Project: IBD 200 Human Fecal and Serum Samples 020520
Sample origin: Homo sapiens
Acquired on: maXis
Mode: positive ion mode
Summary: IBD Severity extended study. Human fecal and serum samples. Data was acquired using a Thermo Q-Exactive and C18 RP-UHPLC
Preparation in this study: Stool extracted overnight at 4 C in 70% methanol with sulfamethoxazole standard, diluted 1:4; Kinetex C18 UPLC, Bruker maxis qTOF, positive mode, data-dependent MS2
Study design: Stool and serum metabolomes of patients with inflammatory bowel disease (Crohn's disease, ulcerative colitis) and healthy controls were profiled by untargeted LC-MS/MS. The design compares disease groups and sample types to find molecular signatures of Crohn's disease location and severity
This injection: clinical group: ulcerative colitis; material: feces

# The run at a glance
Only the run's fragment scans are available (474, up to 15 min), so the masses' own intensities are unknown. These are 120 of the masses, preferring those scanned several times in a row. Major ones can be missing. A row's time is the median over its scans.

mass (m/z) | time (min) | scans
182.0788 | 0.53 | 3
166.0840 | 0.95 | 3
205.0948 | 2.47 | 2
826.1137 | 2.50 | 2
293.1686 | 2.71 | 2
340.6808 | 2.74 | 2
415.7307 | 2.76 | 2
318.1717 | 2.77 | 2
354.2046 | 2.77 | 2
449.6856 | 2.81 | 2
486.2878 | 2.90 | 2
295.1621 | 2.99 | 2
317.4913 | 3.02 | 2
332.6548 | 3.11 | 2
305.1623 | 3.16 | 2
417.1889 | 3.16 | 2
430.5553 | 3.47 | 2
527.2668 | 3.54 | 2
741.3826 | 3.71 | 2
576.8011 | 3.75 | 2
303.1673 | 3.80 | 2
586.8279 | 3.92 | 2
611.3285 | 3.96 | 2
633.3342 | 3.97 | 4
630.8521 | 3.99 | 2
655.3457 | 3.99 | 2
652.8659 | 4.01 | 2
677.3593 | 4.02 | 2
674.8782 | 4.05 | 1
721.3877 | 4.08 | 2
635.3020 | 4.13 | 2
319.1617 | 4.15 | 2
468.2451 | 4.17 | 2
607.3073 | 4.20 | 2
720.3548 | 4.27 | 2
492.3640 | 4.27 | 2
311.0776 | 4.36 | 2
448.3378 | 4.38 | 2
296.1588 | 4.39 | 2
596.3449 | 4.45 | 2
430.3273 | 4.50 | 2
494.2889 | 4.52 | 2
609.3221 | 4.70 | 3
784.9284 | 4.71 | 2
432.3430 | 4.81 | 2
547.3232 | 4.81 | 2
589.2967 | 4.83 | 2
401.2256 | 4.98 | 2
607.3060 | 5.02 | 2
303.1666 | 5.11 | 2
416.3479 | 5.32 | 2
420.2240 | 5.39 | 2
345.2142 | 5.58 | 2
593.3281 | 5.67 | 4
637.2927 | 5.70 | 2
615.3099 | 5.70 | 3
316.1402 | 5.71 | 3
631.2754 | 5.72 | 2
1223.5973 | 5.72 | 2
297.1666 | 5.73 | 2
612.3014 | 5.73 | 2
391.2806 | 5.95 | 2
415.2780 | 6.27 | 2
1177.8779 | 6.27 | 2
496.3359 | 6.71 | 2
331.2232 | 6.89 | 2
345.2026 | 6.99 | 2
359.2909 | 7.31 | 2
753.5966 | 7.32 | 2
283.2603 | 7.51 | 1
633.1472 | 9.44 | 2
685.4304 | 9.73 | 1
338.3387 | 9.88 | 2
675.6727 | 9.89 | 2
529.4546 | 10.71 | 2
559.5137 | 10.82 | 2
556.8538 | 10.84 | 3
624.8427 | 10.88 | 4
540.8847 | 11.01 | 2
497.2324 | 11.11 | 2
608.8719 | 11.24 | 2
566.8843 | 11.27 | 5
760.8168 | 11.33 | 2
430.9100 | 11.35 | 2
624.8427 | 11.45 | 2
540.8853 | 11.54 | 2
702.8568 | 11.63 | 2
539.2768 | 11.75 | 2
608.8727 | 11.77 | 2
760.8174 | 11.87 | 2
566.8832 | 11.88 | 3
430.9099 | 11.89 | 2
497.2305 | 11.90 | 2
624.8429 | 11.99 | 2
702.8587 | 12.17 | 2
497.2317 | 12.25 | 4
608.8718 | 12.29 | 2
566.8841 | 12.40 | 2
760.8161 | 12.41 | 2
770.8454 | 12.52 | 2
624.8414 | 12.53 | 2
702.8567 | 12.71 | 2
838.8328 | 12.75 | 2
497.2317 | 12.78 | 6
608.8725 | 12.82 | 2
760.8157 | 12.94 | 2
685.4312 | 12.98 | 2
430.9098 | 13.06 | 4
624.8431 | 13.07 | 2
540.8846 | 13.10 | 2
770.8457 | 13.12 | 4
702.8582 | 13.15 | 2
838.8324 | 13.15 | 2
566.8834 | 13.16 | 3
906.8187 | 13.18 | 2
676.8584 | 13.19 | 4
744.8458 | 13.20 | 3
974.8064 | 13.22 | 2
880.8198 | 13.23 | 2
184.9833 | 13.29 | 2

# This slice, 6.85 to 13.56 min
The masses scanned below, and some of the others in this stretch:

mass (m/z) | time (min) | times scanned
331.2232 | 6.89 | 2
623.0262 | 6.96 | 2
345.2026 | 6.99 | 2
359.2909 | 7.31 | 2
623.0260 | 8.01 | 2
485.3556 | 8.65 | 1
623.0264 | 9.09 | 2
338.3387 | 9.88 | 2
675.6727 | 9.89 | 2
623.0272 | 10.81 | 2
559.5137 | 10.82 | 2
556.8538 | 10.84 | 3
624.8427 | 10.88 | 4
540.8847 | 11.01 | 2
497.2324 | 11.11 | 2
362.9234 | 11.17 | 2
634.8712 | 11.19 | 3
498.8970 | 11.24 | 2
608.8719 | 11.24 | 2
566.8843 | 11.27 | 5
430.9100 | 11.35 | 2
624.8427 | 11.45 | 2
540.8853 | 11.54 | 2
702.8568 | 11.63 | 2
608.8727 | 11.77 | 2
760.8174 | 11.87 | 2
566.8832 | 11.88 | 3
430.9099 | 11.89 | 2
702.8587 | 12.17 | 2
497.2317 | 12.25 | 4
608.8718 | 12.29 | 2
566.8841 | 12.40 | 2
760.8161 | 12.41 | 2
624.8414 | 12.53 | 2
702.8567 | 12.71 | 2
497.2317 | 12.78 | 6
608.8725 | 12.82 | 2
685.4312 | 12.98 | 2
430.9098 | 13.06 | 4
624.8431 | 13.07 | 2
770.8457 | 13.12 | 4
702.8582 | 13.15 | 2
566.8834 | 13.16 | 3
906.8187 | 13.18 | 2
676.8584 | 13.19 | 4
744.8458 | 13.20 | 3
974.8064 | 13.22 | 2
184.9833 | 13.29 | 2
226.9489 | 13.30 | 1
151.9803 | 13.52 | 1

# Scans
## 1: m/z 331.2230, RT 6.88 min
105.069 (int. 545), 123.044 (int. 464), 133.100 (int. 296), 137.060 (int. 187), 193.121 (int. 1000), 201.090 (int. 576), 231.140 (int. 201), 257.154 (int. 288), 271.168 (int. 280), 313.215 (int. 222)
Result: Tentatively 11-Hydroxy-THC, CCCCCc1cc(O)c2c(c1)OC(C)(C)C1CCC(CO)=CC21 (C21H30O3, [M+H]+). (p = 0.58).
Peak formulas, by exact mass:
  105.069: C8H9+
  123.044: C7H7O2+
  133.100: C10H13+
  137.060: C8H9O2+
  193.121: C12H17O2+
  201.090: C13H13O2+
  231.140: C15H19O2+
  257.154: C17H21O2+ (loss of C4H10O)
  271.168: C18H23O2+ (loss of C3H8O)
  313.215: C21H29O2+ (loss of H2O)

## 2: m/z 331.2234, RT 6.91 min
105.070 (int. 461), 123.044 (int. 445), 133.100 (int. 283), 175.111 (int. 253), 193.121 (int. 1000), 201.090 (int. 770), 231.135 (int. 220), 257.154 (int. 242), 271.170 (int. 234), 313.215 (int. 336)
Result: Tentatively 11-Hydroxy-THC, CCCCCc1cc(O)c2c(c1)OC(C)(C)C1CCC(CO)=CC21 or a related isomer (C21H30O3, [M+H]+). (p = 0.58).
Candidates for C21H30O3 [M+H]+, with the chance of each:
  11-Hydroxy-THC, CCCCCc1cc(O)c2c(c1)OC(C)(C)C1CCC(CO)=CC21: 14%
  7-Hydroxycannabidiol, C=C(C)C1CCC(CO)=CC1c1c(O)cc(CCCCC)cc1O: 13%
  8-Hydroxy-delta-9-THC, CCCCCc1cc(O)c2c(c1)OC(C)(C)C1CC(O)C(C)=CC21: 9%
  6beta-hydroxycannabidiol, C=C(C)C1CC(O)C(C)=CC1c1c(O)cc(CCCCC)cc1O: 7%
  CCCCCc1cc(O)c2c(c1)OC(C)(C)C1CC=C(C)C(O)C21: 3%
  something else: 54%
Peak formulas, by exact mass:
  105.070: C8H9+
  123.044: C7H7O2+
  133.100: C10H13+
  175.111: C12H15O+
  193.121: C12H17O2+
  201.090: C13H13O2+
  257.154: C17H21O2+ (loss of C4H10O)
  271.170: C18H23O2+ (loss of C3H8O)
  313.215: C21H29O2+ (loss of H2O)

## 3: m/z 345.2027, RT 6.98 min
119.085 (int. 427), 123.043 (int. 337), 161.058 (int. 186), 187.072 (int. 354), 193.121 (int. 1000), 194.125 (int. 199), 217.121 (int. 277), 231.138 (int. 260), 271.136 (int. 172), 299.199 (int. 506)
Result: Tentatively 11-Nor-9-carboxy-.DELTA.9-THC, CCCCCc1cc(O)c2c(c1)OC(C)(C)C1CCC(C(=O)O)=CC21 (C21H28O4, [M+H]+). (p = 0.64).
Candidates for C21H28O4 [M+H]+, with the chance of each:
  11-Nor-9-carboxy-.DELTA.9-THC, CCCCCc1cc(O)c2c(c1)OC(C)(C)C1CCC(C(=O)O)=CC21: 64%
  C=C(C)C1CCC(C(=O)O)=CC1c1c(O)cc(CCCCC)cc1O: 19%
  something else: 17%
Peak formulas, by exact mass:
  119.085: C9H11+
  123.043: C7H7O2+
  161.058: C10H9O2+
  193.121: C12H17O2+
  217.121: C14H17O2+
  231.138: C15H19O2+
  299.199: C20H27O2+ (loss of CH2O2)

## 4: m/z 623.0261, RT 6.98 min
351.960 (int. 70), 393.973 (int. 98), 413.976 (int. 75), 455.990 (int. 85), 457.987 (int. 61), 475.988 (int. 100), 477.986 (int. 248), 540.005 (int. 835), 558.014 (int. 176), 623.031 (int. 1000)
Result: Reads as inorganic or metal-containing ion. (p = 0.80)

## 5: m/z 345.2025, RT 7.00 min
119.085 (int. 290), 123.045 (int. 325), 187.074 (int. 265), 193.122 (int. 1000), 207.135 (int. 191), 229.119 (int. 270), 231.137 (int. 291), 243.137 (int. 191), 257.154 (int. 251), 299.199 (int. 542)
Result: Tentatively 11-Nor-9-carboxy-.DELTA.9-THC, CCCCCc1cc(O)c2c(c1)OC(C)(C)C1CCC(C(=O)O)=CC21 (C21H28O4, [M+H]+). (p = 0.61).
Candidates for C21H28O4 [M+H]+, with the chance of each:
  11-Nor-9-carboxy-.DELTA.9-THC, CCCCCc1cc(O)c2c(c1)OC(C)(C)C1CCC(C(=O)O)=CC21: 61%
  C=C(C)C1CCC(C(=O)O)=CC1c1c(O)cc(CCCCC)cc1O: 14%
  something else: 25%
Peak formulas, by exact mass:
  119.085: C9H11+
  123.045: C7H7O2+
  187.074: C12H11O2+
  193.122: C12H17O2+
  231.137: C15H19O2+
  243.137: C16H19O2+
  257.154: C17H21O2+ (loss of C4H8O2)
  299.199: C20H27O2+ (loss of CH2O2)

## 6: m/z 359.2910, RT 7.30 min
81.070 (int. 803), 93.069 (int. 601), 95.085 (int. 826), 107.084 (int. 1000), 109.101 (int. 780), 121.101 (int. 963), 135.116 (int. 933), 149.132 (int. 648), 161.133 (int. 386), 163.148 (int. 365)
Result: Tentatively Lithocholic acid, CC(CCC(=O)O)C1CCC2C3CCC4CC(O)CCC4(C)C3CCC12C (C24H40O3, [M+H-H2O]+). (p = 0.60). Class: Steroids and steroid derivatives.
Candidates for C24H40O3 [M+H-H2O]+, with the chance of each:
  Lithocholic acid, CC(CCC(=O)O)C1CCC2C3CCC4CC(O)CCC4(C)C3CCC12C: 60%
  CC(CCC(=O)O)C1CCC2C3CCC4CCCC(O)C4(C)C3CCC12C: 4%
  7alpha-Hydroxy-5beta-cholan-24-oic Acid, CC(CCC(=O)O)C1CCC2C3C(O)CC4CCCCC4(C)C3CCC12C: 3%
  something else: 33%
Peak formulas, by exact mass:
  81.070: C6H9+
  93.069: C7H9+
  95.085: C7H11+
  107.084: C8H11+
  109.101: C8H13+
  121.101: C9H13+
  135.116: C10H15+
  149.132: C11H17+
  161.133: C12H17+
  163.148: C12H19+

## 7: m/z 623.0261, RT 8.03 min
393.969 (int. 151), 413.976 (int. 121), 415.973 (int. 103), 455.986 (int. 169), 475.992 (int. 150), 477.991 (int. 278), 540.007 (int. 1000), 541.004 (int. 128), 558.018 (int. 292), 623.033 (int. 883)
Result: Reads as inorganic or metal-containing ion. (p = 0.80)

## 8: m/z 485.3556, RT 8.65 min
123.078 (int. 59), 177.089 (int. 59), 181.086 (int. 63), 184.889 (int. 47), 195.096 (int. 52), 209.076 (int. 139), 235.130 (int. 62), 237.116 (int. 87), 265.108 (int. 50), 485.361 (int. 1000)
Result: C29H50NaO4+; most likely C29H50O4 as [M+Na]+. No structure assigned. (p = 0.85). Class: Prenol lipids. Another ion of the same compound would help confirm this.
Peak formulas, by exact mass:
  123.078: C6H12NaO+
  177.089: C9H14NaO2+
  181.086: C10H13O3+
  209.076: C9H14NaO4+
  235.130: C12H20NaO3+
  485.361: C29H50NaO4+ precursor

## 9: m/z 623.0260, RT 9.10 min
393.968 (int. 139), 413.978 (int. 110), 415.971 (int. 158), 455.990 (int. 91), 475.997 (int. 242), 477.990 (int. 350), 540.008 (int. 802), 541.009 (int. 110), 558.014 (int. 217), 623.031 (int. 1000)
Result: Reads as inorganic or metal-containing ion. (p = 0.80)

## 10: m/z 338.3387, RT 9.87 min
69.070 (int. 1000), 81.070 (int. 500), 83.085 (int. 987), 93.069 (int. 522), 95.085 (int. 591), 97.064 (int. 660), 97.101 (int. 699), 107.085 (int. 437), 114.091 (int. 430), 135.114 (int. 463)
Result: Best ion formula, uncertain: C22H44NO+. (p = 0.80).
Peak formulas, by exact mass:
  69.070: C5H9+
  81.070: C6H9+
  83.085: C6H11+
  93.069: C7H9+
  95.085: C7H11+
  97.064: C6H9O+
  97.101: C7H13+
  107.085: C8H11+
  114.091: C6H12NO+

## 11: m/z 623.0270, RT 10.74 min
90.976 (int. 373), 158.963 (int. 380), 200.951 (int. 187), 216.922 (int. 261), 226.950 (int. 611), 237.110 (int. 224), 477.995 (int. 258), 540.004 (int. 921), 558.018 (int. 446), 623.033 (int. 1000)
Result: Reads as inorganic or metal-containing ion. A better scan would help confirm this. (p = 0.78)

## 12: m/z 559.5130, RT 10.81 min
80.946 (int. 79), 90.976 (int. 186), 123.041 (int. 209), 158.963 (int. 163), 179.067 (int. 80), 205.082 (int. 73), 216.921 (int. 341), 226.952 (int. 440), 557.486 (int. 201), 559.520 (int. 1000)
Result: Reads as inorganic or metal-containing ion. A better scan would help confirm this. (p = 0.51)

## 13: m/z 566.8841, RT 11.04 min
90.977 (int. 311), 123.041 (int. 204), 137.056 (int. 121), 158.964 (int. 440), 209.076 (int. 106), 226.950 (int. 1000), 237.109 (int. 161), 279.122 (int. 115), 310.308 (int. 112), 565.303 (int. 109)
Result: Reads as salt cluster ion. A better scan would help confirm this. (p = 0.78)

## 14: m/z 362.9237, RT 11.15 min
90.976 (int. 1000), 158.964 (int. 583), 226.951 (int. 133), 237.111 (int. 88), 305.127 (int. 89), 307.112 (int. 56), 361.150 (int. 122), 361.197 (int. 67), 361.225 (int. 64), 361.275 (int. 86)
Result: Reads as salt cluster ion. (p = 0.80)

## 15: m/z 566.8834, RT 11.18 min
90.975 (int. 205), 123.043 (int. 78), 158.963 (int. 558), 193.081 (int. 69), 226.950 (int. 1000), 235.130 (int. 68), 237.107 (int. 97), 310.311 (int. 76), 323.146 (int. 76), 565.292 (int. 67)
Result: Reads as inorganic or metal-containing ion. (p = 0.80)

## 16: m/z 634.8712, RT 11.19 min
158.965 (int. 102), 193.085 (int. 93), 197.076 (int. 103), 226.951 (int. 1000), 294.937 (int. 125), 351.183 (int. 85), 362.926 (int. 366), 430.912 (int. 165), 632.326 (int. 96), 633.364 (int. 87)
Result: Reads as salt cluster ion. A better scan would help confirm this. (p = 0.73)

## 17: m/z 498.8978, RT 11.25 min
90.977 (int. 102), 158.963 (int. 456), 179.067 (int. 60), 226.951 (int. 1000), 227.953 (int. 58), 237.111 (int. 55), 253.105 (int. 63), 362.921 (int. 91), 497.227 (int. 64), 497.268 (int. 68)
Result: Reads as salt cluster ion. (p = 0.80)

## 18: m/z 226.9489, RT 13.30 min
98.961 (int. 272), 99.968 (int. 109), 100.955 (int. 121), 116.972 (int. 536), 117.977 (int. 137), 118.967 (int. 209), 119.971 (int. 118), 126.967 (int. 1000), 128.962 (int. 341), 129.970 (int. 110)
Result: Reads as salt cluster ion. (p = 0.80)

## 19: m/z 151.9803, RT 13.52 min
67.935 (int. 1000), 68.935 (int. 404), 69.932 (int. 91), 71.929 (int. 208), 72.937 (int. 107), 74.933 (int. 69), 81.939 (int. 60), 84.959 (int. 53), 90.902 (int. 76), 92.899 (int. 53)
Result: Reads as inorganic or metal-containing ion. (p = 0.80)

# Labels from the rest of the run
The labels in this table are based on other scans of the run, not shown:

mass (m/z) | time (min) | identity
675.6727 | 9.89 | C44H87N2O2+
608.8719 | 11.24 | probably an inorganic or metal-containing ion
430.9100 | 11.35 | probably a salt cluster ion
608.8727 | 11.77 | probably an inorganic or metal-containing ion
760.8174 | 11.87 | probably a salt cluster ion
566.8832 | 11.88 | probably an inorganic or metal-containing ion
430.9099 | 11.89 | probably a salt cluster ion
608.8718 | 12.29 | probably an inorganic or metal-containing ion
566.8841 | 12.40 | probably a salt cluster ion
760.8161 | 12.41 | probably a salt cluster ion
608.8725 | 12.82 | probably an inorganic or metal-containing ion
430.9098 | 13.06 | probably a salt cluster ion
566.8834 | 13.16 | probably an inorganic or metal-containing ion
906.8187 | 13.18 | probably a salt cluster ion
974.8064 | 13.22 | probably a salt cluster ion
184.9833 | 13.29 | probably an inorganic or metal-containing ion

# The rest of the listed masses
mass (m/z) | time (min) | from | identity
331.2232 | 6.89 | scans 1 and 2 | tentatively 11-Hydroxy-THC, C21H30O3 [M+H]+
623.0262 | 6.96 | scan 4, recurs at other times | probably an inorganic or metal-containing ion (perhaps background, or a peak's tail)
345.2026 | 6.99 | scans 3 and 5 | tentatively 11-Nor-9-carboxy-.DELTA.9-THC, C21H28O4 [M+H]+
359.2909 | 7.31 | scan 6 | tentatively Lithocholic acid, C24H40O3 [M+H-H2O]+
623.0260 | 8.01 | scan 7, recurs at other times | probably an inorganic or metal-containing ion (perhaps background, or a peak's tail)
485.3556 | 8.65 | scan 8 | probably C29H50O4 [M+Na]+
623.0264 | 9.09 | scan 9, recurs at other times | probably an inorganic or metal-containing ion (perhaps background, or a peak's tail)
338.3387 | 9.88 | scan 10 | tentatively C22H44NO+
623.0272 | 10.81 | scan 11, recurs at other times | probably an inorganic or metal-containing ion (perhaps background, or a peak's tail)
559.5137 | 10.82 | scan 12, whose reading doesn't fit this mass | unknown
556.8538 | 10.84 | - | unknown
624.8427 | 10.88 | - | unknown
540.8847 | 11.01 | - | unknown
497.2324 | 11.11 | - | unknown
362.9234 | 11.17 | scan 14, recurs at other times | probably a salt cluster ion (perhaps background, or a peak's tail)
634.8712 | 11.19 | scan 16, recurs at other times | probably a salt cluster ion (perhaps background, or a peak's tail)
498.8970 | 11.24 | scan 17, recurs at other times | probably a salt cluster ion (perhaps background, or a peak's tail)
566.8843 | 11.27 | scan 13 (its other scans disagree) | probably a salt cluster ion
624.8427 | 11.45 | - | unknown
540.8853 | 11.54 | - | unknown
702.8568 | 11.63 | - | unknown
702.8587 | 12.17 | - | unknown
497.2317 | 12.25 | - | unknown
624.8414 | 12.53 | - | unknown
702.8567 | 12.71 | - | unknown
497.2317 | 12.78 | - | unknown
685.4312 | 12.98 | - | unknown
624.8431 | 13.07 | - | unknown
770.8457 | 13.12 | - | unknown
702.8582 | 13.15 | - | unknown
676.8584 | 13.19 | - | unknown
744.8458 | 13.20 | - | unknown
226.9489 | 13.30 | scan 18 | probably a salt cluster ion
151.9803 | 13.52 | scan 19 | probably an inorganic or metal-containing ion